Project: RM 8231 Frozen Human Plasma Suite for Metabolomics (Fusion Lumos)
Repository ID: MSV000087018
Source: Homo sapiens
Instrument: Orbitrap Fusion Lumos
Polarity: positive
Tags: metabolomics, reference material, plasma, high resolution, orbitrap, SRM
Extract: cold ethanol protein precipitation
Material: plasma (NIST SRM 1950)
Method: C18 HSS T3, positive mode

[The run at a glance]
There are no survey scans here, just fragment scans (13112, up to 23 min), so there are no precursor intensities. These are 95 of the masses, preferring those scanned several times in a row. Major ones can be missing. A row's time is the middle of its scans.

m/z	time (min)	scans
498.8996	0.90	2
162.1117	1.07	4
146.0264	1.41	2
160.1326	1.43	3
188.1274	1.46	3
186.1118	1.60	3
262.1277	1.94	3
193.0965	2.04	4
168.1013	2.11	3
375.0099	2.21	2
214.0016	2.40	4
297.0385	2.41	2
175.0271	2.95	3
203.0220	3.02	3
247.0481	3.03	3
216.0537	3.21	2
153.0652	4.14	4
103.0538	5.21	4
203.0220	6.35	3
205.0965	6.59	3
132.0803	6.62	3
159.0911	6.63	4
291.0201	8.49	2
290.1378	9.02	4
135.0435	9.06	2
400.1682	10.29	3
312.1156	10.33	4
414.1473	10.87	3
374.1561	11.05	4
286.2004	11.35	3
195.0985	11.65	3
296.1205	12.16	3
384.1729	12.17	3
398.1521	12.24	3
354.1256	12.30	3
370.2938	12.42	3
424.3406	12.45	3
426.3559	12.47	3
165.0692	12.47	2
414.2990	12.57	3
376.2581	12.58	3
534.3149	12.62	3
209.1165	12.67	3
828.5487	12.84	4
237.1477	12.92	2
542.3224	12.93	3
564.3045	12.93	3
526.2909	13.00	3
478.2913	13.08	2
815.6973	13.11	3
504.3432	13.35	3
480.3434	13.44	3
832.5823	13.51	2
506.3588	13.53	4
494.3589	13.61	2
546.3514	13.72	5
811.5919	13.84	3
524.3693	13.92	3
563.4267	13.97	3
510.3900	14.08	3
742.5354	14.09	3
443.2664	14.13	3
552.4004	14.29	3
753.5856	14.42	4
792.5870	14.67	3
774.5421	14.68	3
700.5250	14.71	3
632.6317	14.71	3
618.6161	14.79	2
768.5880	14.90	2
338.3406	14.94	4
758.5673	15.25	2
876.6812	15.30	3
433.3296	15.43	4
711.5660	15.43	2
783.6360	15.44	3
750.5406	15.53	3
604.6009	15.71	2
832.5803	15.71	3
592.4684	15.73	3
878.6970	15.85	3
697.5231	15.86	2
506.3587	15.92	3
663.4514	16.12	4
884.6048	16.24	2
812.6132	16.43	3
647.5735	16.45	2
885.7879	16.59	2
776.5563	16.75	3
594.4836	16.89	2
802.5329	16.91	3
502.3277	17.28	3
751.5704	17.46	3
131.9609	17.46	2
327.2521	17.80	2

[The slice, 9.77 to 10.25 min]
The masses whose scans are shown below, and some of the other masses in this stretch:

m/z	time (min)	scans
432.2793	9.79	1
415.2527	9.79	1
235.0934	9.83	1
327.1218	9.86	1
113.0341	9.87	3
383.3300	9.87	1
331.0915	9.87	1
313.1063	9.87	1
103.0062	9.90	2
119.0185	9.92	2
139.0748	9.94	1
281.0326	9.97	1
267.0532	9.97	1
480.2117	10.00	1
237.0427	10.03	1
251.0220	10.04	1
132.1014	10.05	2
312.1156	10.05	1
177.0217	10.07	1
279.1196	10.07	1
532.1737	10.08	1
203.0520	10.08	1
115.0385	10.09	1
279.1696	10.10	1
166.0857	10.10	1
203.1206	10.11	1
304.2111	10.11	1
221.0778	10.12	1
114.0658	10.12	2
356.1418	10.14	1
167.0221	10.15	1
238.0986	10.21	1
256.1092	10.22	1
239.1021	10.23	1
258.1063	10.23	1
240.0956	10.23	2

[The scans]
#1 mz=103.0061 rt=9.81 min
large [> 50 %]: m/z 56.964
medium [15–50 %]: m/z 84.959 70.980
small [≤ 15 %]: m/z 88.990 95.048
Reads as inorganic or metal-containing ion. Estimated probability 0.80.

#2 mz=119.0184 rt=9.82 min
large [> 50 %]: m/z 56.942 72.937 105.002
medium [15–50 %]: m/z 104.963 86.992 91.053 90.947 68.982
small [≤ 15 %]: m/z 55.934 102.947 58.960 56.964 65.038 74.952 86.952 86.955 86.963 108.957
Reads as inorganic or metal-containing ion. Estimated probability 0.80.

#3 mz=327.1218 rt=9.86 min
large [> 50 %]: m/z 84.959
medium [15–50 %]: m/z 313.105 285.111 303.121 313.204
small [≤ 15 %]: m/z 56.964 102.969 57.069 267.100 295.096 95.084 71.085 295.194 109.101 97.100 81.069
Losses from the precursor: C2H2O to 285.111, C2H4O2 to 267.100. Fragments with one fitting formula: 95.084 C7H11+, 71.085 C5H11+, 57.069 C4H9+.

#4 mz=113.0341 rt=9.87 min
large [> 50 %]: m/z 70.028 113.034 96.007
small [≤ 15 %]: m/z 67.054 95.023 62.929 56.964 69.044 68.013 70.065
Tentatively Uracil, O=c1cc[nH]c(=O)[nH]1 (C4H4N2O2, [M+H]+). Estimated probability 0.61. Class: Diazines.
Ranked candidates for C4H4N2O2 [M+H]+:
- 0.61 Uracil, O=c1cc[nH]c(=O)[nH]1
- 0.39 other
Fragment ions:
- 68.013 C3H2NO+ (CH3NO lost)
- 69.044 C3H5N2+ (CO2 lost)
- 70.028 C3H4NO+ (HNCO lost)
- 95.023 C4H3N2O+ (H2O lost)
- 96.007 C4H2NO2+ (NH3 lost)
- 113.034 C4H5N2O2+ precursor

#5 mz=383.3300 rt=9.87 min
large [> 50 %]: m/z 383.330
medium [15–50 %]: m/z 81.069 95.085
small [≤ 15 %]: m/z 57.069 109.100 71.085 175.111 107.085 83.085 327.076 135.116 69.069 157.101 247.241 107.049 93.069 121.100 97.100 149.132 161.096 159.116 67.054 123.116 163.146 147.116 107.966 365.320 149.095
[M+H]+ of C27H42O; a weak lead is 3,5-cholestadien-7-one, CC(C)CCCC(C)C1CCC2C3C(=O)C=C4C=CCCC4(C)C3CCC12C or something close to it. Estimated probability 0.51.
Ranked candidates for C27H42O [M+H]+:
- 0.41 3,5-cholestadien-7-one, CC(C)CCCC(C)C1CCC2C3C(=O)C=C4C=CCCC4(C)C3CCC12C
- 0.20 CC(C)CCCC(C)C1CCC2C3=CC=C4CC(=O)CCC4(C)C3CCC21C
- 0.06 CC(C)CCCC(C)C1CCC2C3=CC(=O)C4CC=CCC4(C)C3CCC21C
- 0.33 other
Fragment ions:
- 57.069 C4H9+
- 67.054 C5H7+
- 69.069 C5H9+
- 71.085 C5H11+
- 81.069 C6H9+
- 83.085 C6H11+
- 93.069 C7H9+
- 95.085 C7H11+
- 97.100 C7H13+
- 107.049 C7H7O+
- 107.085 C8H11+
- 109.100 C8H13+
- 121.100 C9H13+
- 123.116 C9H15+
- 135.116 C10H15+
- 147.116 C11H15+
- 149.095 C10H13O+
- 149.132 C11H17+
- 157.101 C12H13+
- 159.116 C12H15+
- 161.096 C11H13O+
- 163.146 C12H19+
- 175.111 C12H15O+
- 247.241 C18H31+ (C9H12O lost)
- 383.330 C27H43O+ precursor

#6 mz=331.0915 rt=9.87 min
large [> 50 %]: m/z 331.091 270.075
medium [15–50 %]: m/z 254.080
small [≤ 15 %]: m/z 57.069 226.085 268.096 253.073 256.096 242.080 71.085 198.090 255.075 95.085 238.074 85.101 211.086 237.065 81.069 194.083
The ion is C16H15N2O6+. A better scan would help confirm this.

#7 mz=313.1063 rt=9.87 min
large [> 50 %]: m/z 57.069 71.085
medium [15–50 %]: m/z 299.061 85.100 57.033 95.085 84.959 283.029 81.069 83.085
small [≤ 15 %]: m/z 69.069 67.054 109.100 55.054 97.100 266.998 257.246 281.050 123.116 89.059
Ion formula probably C18H17O5+. This spectrum alone may not be enough to confirm it. Estimated probability 0.72.
Ranked candidates for C18H16O5 [M+H]+:
- 0.12 Puerol B, COc1ccc(C2=CC(=O)OC2Cc2ccc(O)cc2)c(O)c1
- 0.04 COc1cc(O)ccc1C1=CC(=O)OC1Cc1ccc(O)cc1
- 0.84 other
Fragment ions:
- 55.054 C4H7+
- 57.033 C3H5O+
- 57.069 C4H9+
- 67.054 C5H7+
- 69.069 C5H9+
- 81.069 C6H9+
- 83.085 C6H11+
- 95.085 C7H11+

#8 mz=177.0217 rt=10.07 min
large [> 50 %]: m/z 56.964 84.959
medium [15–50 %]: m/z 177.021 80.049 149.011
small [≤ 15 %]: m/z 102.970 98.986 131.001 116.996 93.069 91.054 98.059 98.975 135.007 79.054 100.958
Probably not a sample metabolite as such: calcium adduct ion, CaC8H9O2+. Estimated probability 0.73.

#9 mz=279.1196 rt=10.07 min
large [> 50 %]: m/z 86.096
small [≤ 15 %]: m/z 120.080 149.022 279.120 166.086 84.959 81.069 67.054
Fragments with one fitting formula: 120.080 C8H10N+, 86.096 C5H12N+, 81.069 C6H9+.

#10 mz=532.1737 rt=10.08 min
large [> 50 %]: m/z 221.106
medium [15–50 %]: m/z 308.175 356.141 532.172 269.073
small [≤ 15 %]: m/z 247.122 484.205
C25H30N3O8S+; most likely C25H29N3O8S as [M+H]+. No structure assigned. Estimated probability 0.85.
Ranked candidates for C25H29N3O8S [M+H]+:
- 0.13 O=C(O)C1OC(OCCN2CCN(C3=Nc4ccccc4[S+]([O-])c4ccccc43)CC2)C(O)C(O)C1O (in silico)
- 0.87 other
Fragment ions:
- 269.073 C15H13N2OS+
- 484.205 C25H30N3O7+ (OS lost)
- 532.172 C25H30N3O8S+ precursor

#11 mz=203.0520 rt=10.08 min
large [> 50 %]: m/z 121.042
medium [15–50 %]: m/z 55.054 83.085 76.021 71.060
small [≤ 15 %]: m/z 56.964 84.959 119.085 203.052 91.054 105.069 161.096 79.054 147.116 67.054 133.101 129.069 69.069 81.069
Ion formula probably C6H12NaO6+. This spectrum alone may not be enough to confirm it. Some main peaks are unassigned, so the spectrum may be mixed.

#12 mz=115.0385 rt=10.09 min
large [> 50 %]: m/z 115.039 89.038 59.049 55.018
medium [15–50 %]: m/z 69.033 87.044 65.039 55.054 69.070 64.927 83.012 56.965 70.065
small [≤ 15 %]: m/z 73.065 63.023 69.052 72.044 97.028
Losses from the precursor: CO to 87.044, CH4O to 83.012, CH2O2 to 69.033, C2H4O2 to 55.018. Fragments with one fitting formula: 87.044 C4H7O2+, 83.012 C4H3O2+, 69.033 C4H5O+, 65.039 C5H5+, 63.023 C5H3+, 59.049 C3H7O+, 55.054 C4H7+, 55.018 C3H3O+.

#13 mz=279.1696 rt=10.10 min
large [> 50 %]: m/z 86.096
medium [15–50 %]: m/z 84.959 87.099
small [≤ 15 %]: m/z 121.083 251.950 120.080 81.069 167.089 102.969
[M+H]+ of C15H22N2O3; a weak lead is H-Leu-Phe-OH, CC(C)CC(N)C(=O)NC(Cc1ccccc1)C(=O)O or something close to it. Estimated probability 0.65.
Ranked candidates for C15H22N2O3 [M+H]+:
- 0.36 H-Leu-Phe-OH, CC(C)CC(N)C(=O)NC(Cc1ccccc1)C(=O)O
- 0.05 H-Ile-Phe, CCC(C)C(N)C(=O)NC(Cc1ccccc1)C(=O)O
- 0.59 other
Fragment ions:
- 81.069 C6H9+ (C9H14N2O3 lost)
- 86.096 C5H12N+ (C10H11NO3 lost)
- 120.080 C8H10N+ (C7H13NO3 lost)

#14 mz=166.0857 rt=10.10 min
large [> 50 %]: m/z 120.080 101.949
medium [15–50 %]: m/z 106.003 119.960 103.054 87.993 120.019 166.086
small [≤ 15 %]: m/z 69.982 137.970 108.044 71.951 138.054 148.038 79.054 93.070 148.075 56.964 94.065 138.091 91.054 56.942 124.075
[M+H]+ of C9H11NO2, probably Phenylalanine, NC(Cc1ccccc1)C(=O)O. Estimated probability 0.73.
Ranked candidates for C9H11NO2 [M+H]+:
- 0.73 Phenylalanine, NC(Cc1ccccc1)C(=O)O
- 0.27 other
Fragment ions:
- 79.054 C6H7+ (C3H5NO2 lost)
- 91.054 C7H7+ benzyl/tropylium
- 93.070 C7H9+ (C2H3NO2 lost)
- 94.065 C6H8N+ (C3H4O2 lost)
- 103.054 C8H7+ (CH5NO2 lost)
- 108.044 C6H6NO+ (C3H6O lost)
- 120.019 C7H4O2+•
- 120.080 C8H10N+ phenylalanine immonium
- 124.075 C7H10NO+ (C2H2O lost)
- 138.054 C7H8NO2+ (C2H4 lost)
- 138.091 C8H12NO+ (CO lost)
- 148.075 C9H10NO+ (H2O lost)
- 166.086 C9H12NO2+ precursor

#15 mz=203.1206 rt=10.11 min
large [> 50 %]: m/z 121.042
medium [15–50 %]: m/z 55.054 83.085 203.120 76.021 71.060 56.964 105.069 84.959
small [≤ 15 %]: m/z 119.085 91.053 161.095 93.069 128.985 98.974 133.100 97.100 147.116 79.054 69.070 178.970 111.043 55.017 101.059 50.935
Ion formula probably C9H19N2OS+. Estimated probability 0.69.
Fragment ions:
- 55.017 C3H3O+ (C6H16N2S lost)
- 55.054 C4H7+ (C5H12N2OS lost)
- 69.070 C5H9+ (C4H10N2OS lost)
- 71.060 C3H7N2+ (C6H12OS lost)
- 76.021 C2H6NS+ (C7H13NO lost)
- 79.054 C6H7+
- 83.085 C6H11+ (C3H8N2OS lost)
- 91.053 C7H7+
- 93.069 C7H9+
- 97.100 C7H13+ (C2H6N2OS lost)
- 105.069 C8H9+
- 119.085 C9H11+
- 121.042 C3H9N2OS+ (C6H10 lost)
- 203.120 C9H19N2OS+ precursor

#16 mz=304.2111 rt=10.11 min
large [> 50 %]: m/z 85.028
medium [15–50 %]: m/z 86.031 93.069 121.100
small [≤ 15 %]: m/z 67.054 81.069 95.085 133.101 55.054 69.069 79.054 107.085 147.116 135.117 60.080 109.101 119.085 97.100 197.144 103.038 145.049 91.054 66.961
CAR 8:0;O, C15H29NO5, [M+H]+; acylcarnitine by its class-specific fragments.
Fragment ions:
- 55.054 C4H7+
- 60.080 C3H10N+
- 67.054 C5H7+
- 69.069 C5H9+
- 79.054 C6H7+
- 81.069 C6H9+
- 85.028 C4H5O2+
- 91.054 C7H7+
- 93.069 C7H9+
- 95.085 C7H11+
- 97.100 C7H13+
- 103.038 C4H7O3+
- 107.085 C8H11+
- 109.101 C8H13+ (C7H17NO5 lost)
- 119.085 C9H11+
- 121.100 C9H13+
- 133.101 C10H13+
- 135.117 C10H15+
- 145.049 C6H9O4+ (C9H21NO lost)
- 147.116 C11H15+

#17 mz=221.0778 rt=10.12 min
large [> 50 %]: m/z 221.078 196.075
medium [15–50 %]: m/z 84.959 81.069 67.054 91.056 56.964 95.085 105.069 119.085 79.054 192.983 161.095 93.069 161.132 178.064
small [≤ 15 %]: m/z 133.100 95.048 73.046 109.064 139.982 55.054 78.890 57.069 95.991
Ion formula probably C10H14NaO4+. This ion alone may not settle the call.

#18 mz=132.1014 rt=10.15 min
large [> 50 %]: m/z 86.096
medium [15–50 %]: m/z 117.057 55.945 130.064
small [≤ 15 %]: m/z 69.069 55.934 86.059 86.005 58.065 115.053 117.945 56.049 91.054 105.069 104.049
[M+H]+ of C6H13NO2; a weak lead is Isoleucine, CCC(C)C(N)C(=O)O or something close to it. Estimated probability 0.53. Class: Carboxylic acids and derivatives.
Fragment ions:
- 56.049 C3H6N+ (C3H8O2 lost)
- 58.065 C3H8N+ (C3H6O2 lost)
- 69.069 C5H9+ (CH5NO2 lost)
- 86.059 C4H8NO+ (C2H6O lost)
- 86.096 C5H12N+ (CH2O2 lost)

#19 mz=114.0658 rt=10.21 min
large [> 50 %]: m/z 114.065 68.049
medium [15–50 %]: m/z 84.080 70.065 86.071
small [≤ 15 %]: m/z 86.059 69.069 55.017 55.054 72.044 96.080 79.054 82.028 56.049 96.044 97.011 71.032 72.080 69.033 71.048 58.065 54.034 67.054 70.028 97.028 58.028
C4H8N3O+; most likely C4H7N3O as [M+H]+. No structure assigned.

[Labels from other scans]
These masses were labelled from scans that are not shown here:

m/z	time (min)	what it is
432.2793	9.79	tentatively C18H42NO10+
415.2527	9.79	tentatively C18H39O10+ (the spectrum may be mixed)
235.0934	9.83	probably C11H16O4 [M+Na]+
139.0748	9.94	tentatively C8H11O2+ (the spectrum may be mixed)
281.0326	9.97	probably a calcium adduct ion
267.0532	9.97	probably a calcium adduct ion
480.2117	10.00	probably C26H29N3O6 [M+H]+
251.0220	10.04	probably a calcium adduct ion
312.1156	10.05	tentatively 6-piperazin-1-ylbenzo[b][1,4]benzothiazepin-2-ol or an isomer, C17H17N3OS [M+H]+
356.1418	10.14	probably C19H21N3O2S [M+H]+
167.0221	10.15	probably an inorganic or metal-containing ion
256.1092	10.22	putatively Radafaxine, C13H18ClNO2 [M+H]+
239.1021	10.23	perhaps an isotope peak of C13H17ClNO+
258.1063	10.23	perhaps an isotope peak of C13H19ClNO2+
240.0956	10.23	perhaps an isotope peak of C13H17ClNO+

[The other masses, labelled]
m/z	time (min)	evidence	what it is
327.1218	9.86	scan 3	unknown
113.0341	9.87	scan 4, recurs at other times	tentatively Uracil, C4H4N2O2 [M+H]+ (perhaps background, or a peak's tail)
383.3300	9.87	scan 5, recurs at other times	tentatively 3,5-cholestadien-7-one or an isomer, C27H42O [M+H]+ (perhaps background, or a peak's tail)
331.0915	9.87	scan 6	probably C16H15N2O6+
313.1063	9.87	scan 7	tentatively C18H17O5+
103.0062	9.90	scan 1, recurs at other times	probably an inorganic or metal-containing ion (perhaps background, or a peak's tail)
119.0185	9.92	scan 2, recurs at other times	probably an inorganic or metal-containing ion (perhaps background, or a peak's tail)
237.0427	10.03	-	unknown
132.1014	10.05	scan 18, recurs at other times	tentatively Isoleucine or an isomer, C6H13NO2 [M+H]+ (perhaps background, or a peak's tail)
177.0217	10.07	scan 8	probably a calcium adduct ion
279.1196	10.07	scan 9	unknown
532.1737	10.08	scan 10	probably C25H29N3O8S [M+H]+
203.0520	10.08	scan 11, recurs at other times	tentatively C6H12NaO6+ (the spectrum may be mixed) (perhaps background, or a peak's tail)
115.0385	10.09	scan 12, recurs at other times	unknown (perhaps background, or a peak's tail)
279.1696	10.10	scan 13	tentatively H-Leu-Phe-OH or an isomer, C15H22N2O3 [M+H]+
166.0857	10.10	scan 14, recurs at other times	likely Phenylalanine, C9H11NO2 [M+H]+ (perhaps background, or a peak's tail)
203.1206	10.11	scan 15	tentatively C9H19N2OS+
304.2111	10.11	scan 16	CAR 8:0;O, C15H29NO5 [M+H]+
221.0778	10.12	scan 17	tentatively C10H14NaO4+
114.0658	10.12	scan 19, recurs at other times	probably C4H7N3O [M+H]+ (perhaps background, or a peak's tail)
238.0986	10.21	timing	probably [M+H-H2O]+ of the molecule that gives 256.1092 (putatively Radafaxine)

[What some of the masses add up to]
- At 10.22 min, 2 masses probably come from one molecule, putatively Radafaxine (C13H18ClNO2): 256.1092 [M+H]+ and 238.0986 [M+H-H2O]+.